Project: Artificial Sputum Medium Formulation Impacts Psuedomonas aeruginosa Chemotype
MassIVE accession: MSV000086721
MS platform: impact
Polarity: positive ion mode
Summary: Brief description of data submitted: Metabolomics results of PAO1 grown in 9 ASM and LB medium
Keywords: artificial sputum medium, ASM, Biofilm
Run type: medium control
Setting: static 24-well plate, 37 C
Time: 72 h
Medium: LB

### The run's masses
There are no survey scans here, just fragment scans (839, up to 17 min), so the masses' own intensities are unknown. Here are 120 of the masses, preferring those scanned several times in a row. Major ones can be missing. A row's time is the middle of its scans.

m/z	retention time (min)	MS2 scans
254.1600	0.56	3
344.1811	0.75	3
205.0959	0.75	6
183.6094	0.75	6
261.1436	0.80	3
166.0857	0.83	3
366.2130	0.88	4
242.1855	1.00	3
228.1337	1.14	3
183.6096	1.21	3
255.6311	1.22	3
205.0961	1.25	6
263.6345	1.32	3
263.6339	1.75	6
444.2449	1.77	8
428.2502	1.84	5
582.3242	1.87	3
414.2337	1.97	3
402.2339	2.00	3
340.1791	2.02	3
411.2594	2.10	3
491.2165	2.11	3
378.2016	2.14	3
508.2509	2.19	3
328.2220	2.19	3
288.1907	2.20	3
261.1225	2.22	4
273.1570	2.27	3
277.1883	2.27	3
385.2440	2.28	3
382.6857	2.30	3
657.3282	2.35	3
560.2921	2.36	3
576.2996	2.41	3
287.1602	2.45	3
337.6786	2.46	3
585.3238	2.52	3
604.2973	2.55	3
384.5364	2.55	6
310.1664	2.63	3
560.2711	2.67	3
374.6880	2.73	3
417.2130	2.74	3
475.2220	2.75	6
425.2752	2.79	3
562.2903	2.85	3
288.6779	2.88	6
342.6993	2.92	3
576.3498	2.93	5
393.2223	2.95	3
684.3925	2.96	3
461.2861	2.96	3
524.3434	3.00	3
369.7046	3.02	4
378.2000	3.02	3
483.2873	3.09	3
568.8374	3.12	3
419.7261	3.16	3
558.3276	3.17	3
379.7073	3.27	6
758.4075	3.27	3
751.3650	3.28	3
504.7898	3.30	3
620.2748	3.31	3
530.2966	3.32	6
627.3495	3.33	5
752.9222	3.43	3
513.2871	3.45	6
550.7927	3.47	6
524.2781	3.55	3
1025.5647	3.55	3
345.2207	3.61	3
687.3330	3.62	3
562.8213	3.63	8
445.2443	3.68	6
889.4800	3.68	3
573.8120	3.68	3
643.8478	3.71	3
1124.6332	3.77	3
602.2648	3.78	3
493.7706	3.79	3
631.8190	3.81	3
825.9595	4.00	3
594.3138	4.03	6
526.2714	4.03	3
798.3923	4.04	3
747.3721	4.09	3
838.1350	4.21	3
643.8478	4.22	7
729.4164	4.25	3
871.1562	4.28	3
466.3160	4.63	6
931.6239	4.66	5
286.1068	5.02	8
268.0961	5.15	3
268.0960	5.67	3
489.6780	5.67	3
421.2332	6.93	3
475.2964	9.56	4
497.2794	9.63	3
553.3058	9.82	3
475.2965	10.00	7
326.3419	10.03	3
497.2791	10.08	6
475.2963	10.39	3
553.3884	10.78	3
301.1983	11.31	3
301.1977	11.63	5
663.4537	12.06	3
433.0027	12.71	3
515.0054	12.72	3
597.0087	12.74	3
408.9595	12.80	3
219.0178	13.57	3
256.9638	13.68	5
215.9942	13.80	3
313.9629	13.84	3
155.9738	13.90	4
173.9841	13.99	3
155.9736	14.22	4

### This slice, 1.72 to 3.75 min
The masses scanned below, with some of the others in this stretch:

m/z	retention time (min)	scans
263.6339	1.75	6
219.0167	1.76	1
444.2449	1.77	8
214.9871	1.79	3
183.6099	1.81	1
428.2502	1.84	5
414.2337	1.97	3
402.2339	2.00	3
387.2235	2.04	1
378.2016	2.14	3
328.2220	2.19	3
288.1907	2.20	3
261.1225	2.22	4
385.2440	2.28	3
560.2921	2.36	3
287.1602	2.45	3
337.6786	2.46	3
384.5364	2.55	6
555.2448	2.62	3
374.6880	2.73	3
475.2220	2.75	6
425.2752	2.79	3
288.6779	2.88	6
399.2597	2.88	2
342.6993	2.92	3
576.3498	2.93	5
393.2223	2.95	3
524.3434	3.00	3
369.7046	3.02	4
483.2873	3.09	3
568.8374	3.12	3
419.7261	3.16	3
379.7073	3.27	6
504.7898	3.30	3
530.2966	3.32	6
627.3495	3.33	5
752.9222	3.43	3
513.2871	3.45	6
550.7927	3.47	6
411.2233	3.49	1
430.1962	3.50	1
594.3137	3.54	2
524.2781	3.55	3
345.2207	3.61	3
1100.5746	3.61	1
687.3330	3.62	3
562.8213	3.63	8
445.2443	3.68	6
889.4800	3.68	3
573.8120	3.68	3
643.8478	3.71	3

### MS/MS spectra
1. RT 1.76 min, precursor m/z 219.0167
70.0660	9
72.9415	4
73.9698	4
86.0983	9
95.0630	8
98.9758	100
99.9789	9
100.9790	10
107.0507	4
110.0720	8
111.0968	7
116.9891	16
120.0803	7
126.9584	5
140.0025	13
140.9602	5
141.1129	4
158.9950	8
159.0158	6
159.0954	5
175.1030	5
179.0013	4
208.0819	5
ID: Likely inorganic or metal-containing ion. This scan alone may not settle the call.

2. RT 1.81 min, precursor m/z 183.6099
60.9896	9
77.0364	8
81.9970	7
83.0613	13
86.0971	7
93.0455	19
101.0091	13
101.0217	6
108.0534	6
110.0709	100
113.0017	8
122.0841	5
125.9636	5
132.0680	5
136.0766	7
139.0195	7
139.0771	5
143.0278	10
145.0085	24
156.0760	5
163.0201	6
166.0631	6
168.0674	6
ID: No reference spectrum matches. No formula scored well.

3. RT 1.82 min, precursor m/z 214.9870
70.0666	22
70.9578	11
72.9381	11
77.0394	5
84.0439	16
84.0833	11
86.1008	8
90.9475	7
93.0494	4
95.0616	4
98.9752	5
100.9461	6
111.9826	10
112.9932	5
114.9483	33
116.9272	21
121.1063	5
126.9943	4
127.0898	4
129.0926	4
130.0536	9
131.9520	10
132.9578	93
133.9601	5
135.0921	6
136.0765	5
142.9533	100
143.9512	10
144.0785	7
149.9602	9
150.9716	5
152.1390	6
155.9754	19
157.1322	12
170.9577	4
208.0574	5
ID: Likely inorganic or metal-containing ion.

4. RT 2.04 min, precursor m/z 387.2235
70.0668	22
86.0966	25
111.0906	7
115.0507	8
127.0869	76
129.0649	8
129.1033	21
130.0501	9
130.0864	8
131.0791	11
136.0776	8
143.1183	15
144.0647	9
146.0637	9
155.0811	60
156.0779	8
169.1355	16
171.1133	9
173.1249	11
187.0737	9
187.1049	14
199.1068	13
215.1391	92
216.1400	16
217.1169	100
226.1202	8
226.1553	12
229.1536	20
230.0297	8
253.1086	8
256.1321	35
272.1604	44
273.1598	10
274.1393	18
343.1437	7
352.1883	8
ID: C17H31N4O6+; most likely C17H30N4O6 as [M+H]+. No structure assigned. Likely class: Polypeptides.
Peak assignments:
86.0966 C5H12N+
111.0906 C6H11N2+
115.0507 C4H7N2O2+
127.0869 C6H11N2O+
129.0649 C5H9N2O2+
130.0501 C5H8NO3+
130.0864 C6H12NO2+
143.1183 C7H15N2O+
144.0647 C6H10NO3+
155.0811 C7H11N2O2+
171.1133 C8H15N2O2+
199.1068 C9H15N2O3+
215.1391 C10H19N2O3+
217.1169 C9H17N2O4+
226.1553 C11H20N3O2+
229.1536 C11H21N2O3+
256.1321 C16H18NO2+
272.1604 C12H22N3O4+
273.1598 C16H21N2O2+
274.1393 C11H20N3O5+
352.1883 C17H26N3O5+

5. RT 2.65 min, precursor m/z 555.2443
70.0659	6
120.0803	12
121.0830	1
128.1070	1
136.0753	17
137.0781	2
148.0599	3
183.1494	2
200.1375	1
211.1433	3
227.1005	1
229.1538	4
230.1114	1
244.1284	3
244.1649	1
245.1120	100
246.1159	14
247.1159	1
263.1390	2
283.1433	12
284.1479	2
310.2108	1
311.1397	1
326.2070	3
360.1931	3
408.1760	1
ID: C28H35N4O8+; most likely C28H34N4O8 as [M+H]+. No structure assigned. Likely class: Polypeptides.
Peak assignments:
70.0659 C4H8N+
120.0803 C8H10N+
136.0753 C8H10NO+
245.1120 C10H17N2O5+
283.1433 C17H19N2O2+
Possible structures for C28H34N4O8 [M+H]+ (probability):
20% NC(Cc1ccccc1)C(=O)NC(Cc1ccc(O)cc1)C(=O)N1CCCC1C(=O)NC(CCC(=O)O)C(=O)O (in silico)
3% NC(Cc1ccc(O)cc1)C(=O)NC(Cc1ccccc1)C(=O)N1CCCC1C(=O)NC(CCC(=O)O)C(=O)O (in silico)
77% something else

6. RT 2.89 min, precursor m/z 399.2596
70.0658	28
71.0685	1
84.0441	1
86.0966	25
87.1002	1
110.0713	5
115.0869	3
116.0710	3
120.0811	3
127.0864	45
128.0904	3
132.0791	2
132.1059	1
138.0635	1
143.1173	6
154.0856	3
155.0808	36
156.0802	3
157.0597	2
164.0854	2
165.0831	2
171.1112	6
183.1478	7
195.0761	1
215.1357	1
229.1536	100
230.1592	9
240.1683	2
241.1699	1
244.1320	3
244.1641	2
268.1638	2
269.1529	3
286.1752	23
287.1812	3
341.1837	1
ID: C19H35N4O5+; most likely C19H34N4O5 as [M+H]+. No structure assigned. Likely class: Polypeptides.
Peak assignments:
70.0658 C4H8N+
86.0966 C5H12N+
110.0713 C5H8N3+
127.0864 C6H11N2O+
143.1173 C7H15N2O+
155.0808 C7H11N2O2+
171.1112 C8H15N2O2+
183.1478 C10H19N2O+
229.1536 C11H21N2O3+
286.1752 C13H24N3O4+
Possible structures for C19H34N4O5 [M+H]+ (probability):
4% CC(C)CC(N)C(=O)NCC(=O)N1CCCC1C(=O)NC(CC(C)C)C(=O)O (in silico)
3% CCC(C)C(NC(=O)C1CCCN1C(=O)CNC(=O)C(N)CC(C)C)C(=O)O (in silico)
3% CCC(C)C(N)C(=O)NCC(=O)N1CCCC1C(=O)NC(CC(C)C)C(=O)O (in silico)
90% something else

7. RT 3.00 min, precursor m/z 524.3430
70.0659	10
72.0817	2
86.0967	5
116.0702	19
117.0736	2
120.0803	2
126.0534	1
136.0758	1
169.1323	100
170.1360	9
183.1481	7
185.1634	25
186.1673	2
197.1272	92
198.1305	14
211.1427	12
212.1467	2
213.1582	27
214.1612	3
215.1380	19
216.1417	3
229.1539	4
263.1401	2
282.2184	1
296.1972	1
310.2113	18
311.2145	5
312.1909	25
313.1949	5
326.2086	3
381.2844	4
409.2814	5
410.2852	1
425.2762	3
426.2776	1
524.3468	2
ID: C26H46N5O6+; most likely C26H45N5O6 as [M+H]+. No structure assigned. Likely class: Polypeptides.
Peak assignments:
70.0659 C4H8N+
86.0967 C5H12N+
116.0702 C5H10NO2+
169.1323 C9H17N2O+
183.1481 C10H19N2O+
185.1634 C10H21N2O+
197.1272 C10H17N2O2+
211.1427 C11H19N2O2+
213.1582 C11H21N2O2+
215.1380 C10H19N2O3+
229.1539 C11H21N2O3+
310.2113 C16H28N3O3+
312.1909 C15H26N3O4+
409.2814 C21H37N4O4+
524.3468 precursor
Possible structures for C26H45N5O6 [M+H]+ (probability):
45% CC(C)CC(NC(=O)C(N)C(C)C)C(=O)N1CCCC1C(=O)NC(C(=O)N1CCCC1C(=O)O)C(C)C
5% CCC(C)C(NC(=O)C(N)C(C)C)C(=O)N1CCCC1C(=O)NC(C(=O)N1CCCC1C(=O)O)C(C)C (in silico)
50% something else

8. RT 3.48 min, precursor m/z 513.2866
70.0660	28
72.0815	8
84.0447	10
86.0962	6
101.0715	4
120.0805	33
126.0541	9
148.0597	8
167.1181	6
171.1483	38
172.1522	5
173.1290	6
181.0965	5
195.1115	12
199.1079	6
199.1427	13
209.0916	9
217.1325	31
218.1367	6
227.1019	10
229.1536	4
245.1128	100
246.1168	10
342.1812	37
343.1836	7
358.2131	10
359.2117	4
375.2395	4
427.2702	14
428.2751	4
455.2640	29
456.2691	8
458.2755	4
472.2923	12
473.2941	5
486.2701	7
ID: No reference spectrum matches. No formula scored well. Fragments with one fitting formula: 120.0805 C8H10N+, 86.0962 C5H12N+, 84.0447 C4H6NO+, 72.0815 C4H10N+, 70.0660 C4H8N+.

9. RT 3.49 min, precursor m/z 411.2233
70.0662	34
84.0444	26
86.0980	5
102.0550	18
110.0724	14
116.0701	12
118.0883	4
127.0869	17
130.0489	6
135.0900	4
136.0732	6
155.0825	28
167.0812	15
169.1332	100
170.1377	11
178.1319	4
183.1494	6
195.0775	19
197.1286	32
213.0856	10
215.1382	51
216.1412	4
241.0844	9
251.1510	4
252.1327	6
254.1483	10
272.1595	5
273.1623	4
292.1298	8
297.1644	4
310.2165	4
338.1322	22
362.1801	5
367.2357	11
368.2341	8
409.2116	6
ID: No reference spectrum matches. No formula scored well. Mass differences fit CO2 to 367.2357. Fragments with one fitting formula: 127.0869 C6H11N2O+, 116.0701 C5H10NO2+, 102.0550 C4H8NO2+, 84.0444 C4H6NO+, 70.0662 C4H8N+.

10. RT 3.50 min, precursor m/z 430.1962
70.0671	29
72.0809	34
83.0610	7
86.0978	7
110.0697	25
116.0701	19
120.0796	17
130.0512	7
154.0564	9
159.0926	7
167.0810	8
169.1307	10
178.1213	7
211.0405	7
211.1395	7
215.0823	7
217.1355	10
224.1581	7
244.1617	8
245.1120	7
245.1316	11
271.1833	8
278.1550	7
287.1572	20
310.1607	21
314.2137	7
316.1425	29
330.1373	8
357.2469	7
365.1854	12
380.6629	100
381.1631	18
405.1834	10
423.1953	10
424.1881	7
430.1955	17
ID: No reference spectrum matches. No formula scored well. Fragments with one fitting formula: 116.0701 C5H10NO2+, 83.0610 C4H7N2+, 72.0809 C4H10N+.

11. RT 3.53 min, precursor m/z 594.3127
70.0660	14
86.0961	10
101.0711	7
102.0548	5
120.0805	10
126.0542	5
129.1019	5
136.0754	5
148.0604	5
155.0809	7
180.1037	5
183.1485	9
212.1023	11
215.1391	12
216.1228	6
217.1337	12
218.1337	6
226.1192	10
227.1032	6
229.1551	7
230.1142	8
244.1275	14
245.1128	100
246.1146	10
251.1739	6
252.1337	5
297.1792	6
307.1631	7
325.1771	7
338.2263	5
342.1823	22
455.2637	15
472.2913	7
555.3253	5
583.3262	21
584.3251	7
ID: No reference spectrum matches. No formula scored well. Fragments with one fitting formula: 120.0805 C8H10N+, 101.0711 C4H9N2O+, 86.0961 C5H12N+, 70.0660 C4H8N+.

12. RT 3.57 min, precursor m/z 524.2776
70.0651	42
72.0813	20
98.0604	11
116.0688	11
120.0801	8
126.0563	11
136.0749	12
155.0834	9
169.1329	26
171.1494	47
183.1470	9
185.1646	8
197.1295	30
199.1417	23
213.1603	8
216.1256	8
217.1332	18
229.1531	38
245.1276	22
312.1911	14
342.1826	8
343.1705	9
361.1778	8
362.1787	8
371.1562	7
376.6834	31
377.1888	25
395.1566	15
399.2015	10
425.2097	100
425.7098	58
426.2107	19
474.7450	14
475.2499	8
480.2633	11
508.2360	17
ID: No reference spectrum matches. No formula scored well. Fragments with one fitting formula: 120.0801 C8H10N+, 72.0813 C4H10N+, 70.0651 C4H8N+.

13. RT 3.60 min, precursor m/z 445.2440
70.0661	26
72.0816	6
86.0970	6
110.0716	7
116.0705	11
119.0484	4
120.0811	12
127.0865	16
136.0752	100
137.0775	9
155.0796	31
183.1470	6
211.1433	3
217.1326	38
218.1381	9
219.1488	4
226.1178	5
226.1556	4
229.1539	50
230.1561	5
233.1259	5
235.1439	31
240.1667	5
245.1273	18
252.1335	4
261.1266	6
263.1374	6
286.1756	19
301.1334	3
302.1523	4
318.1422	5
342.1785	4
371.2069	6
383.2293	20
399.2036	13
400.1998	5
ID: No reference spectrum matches. No formula scored well. Mass differences fit C2H6O to 399.2036. Fragments with one fitting formula: 120.0811 C8H10N+, 116.0705 C5H10NO2+, 86.0970 C5H12N+, 72.0816 C4H10N+, 70.0661 C4H8N+.

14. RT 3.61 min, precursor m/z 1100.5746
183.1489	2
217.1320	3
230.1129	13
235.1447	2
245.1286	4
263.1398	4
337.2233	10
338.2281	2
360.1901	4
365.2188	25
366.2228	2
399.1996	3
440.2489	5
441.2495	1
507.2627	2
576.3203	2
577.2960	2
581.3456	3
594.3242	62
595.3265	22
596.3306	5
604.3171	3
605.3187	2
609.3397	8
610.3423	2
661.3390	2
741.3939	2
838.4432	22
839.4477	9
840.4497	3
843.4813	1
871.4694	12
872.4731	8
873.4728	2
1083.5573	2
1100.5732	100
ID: The ion is C55H78N11O13+. Likely class: Carboxylic acids and derivatives.
Peak assignments:
217.1320 C13H17N2O+
245.1286 C14H17N2O2+
263.1398 C14H19N2O3+
1100.5732 precursor

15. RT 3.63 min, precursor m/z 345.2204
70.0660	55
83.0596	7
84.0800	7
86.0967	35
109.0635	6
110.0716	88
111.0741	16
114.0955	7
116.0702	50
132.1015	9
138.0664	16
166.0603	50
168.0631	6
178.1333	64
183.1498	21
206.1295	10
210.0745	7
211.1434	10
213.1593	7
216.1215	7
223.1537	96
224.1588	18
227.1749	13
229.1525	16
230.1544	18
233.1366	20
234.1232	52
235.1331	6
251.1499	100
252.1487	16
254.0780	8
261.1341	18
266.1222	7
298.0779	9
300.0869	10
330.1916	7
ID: Reads as magnesium adduct ion (MgC13H34N2O5Na+).

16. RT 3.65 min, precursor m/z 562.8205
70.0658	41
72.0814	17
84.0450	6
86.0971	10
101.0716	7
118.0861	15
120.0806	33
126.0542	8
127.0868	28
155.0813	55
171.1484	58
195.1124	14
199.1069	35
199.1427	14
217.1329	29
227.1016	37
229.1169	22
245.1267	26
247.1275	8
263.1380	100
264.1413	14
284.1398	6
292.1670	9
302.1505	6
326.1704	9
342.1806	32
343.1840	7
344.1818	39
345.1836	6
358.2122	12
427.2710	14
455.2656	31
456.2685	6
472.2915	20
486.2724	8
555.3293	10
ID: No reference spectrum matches. No formula scored well. Fragments with one fitting formula: 120.0806 C8H10N+, 118.0861 C5H12NO2+, 101.0716 C4H9N2O+, 86.0971 C5H12N+, 84.0450 C4H6NO+, 72.0814 C4H10N+, 70.0658 C4H8N+.

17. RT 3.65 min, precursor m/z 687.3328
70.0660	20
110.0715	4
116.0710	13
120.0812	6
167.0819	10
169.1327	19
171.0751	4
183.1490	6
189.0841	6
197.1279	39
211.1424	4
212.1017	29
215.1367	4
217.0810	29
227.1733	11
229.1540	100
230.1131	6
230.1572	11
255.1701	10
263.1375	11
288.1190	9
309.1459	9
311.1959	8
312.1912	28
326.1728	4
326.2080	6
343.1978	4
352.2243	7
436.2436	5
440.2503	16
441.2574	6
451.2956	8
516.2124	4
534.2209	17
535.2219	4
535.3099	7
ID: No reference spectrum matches. No formula scored well. Fragments with one fitting formula: 120.0812 C8H10N+, 116.0710 C5H10NO2+, 70.0660 C4H8N+.

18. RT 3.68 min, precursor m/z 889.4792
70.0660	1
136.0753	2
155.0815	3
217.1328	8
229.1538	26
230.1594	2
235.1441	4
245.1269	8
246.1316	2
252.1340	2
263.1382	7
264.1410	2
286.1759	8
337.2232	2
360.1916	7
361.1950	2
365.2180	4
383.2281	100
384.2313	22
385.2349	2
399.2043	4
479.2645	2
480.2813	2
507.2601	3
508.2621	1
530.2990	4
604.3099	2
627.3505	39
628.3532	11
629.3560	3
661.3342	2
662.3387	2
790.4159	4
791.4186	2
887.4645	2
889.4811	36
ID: [M+H]+ of C46H64N8O10; a weak lead is CCC(C)C(NC(=O)C1CCCN1C(=O)CNC(=O)C1CCCN1C(=O)C(Cc1ccccc1)NC(=O)C1CCCN1C(=O)C(Cc1ccc(O)cc1)NC(=O)C(N)C(C)C)C(=O)O or something close to it. Likely class: Carboxylic acids and derivatives.
Peak assignments:
217.1328 C13H17N2O+
229.1538 C11H21N2O3+
235.1441 C13H19N2O2+
263.1382 C14H19N2O3+
889.4811 precursor
Possible structures for C46H64N8O10 [M+H]+ (probability):
38% CCC(C)C(NC(=O)C1CCCN1C(=O)CNC(=O)C1CCCN1C(=O)C(Cc1ccccc1)NC(=O)C1CCCN1C(=O)C(Cc1ccc(O)cc1)NC(=O)C(N)C(C)C)C(=O)O
62% something else

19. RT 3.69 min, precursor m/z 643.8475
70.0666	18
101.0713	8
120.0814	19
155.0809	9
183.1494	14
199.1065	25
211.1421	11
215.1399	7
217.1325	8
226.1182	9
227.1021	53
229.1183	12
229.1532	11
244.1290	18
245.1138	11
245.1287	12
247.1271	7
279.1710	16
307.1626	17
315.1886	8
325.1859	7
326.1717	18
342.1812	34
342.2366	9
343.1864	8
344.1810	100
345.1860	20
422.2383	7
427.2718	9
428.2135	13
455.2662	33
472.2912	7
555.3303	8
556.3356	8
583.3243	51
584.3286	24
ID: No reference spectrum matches. No formula scored well. Fragments with one fitting formula: 120.0814 C8H10N+, 101.0713 C4H9N2O+.

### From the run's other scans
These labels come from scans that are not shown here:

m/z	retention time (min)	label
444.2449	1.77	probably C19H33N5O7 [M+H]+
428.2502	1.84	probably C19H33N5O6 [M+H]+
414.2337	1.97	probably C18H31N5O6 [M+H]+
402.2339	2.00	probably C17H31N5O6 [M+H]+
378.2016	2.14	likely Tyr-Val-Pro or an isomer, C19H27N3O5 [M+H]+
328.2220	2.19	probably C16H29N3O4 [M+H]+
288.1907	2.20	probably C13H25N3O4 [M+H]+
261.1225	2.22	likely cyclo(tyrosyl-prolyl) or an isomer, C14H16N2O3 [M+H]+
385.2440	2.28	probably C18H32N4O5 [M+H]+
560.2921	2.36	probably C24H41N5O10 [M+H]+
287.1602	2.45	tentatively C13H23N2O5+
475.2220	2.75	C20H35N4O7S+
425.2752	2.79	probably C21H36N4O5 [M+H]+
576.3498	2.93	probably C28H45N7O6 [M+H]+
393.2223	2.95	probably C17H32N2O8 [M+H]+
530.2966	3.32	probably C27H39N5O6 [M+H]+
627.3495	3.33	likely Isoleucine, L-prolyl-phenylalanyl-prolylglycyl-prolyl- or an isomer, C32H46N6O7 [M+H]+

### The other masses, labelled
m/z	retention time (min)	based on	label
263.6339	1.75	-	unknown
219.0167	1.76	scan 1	probably an inorganic or metal-containing ion
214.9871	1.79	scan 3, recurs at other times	probably an inorganic or metal-containing ion (perhaps background, or a peak's tail)
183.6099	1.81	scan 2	unknown
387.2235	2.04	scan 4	probably C17H30N4O6 [M+H]+
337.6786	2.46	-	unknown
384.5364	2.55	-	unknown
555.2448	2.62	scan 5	probably C28H34N4O8 [M+H]+
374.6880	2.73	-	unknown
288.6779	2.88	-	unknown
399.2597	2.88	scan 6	probably C19H34N4O5 [M+H]+
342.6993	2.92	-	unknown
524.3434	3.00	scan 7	probably C26H45N5O6 [M+H]+
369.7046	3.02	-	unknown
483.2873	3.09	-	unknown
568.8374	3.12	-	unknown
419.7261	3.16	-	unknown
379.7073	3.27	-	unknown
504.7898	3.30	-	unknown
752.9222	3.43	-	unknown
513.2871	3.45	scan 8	unknown
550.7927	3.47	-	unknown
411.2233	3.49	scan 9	unknown
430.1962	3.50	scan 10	unknown
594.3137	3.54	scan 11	unknown
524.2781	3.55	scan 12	unknown
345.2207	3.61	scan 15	probably a magnesium adduct ion
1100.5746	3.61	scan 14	C55H78N11O13+
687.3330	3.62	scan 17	unknown
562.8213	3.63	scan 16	unknown
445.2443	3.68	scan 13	unknown
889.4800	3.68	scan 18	tentatively CCC(C)C(NC(=O)C1CCCN1C(=O)CNC(=O)C1CCCN1C(=O)C(Cc1ccccc1)NC(=O)C1CCCN1C(=O)C(Cc1ccc(O)cc1)NC(=O)C(N)C(C)C)C(=O)O or an isomer, C46H64N8O10 [M+H]+
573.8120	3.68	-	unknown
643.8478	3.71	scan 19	unknown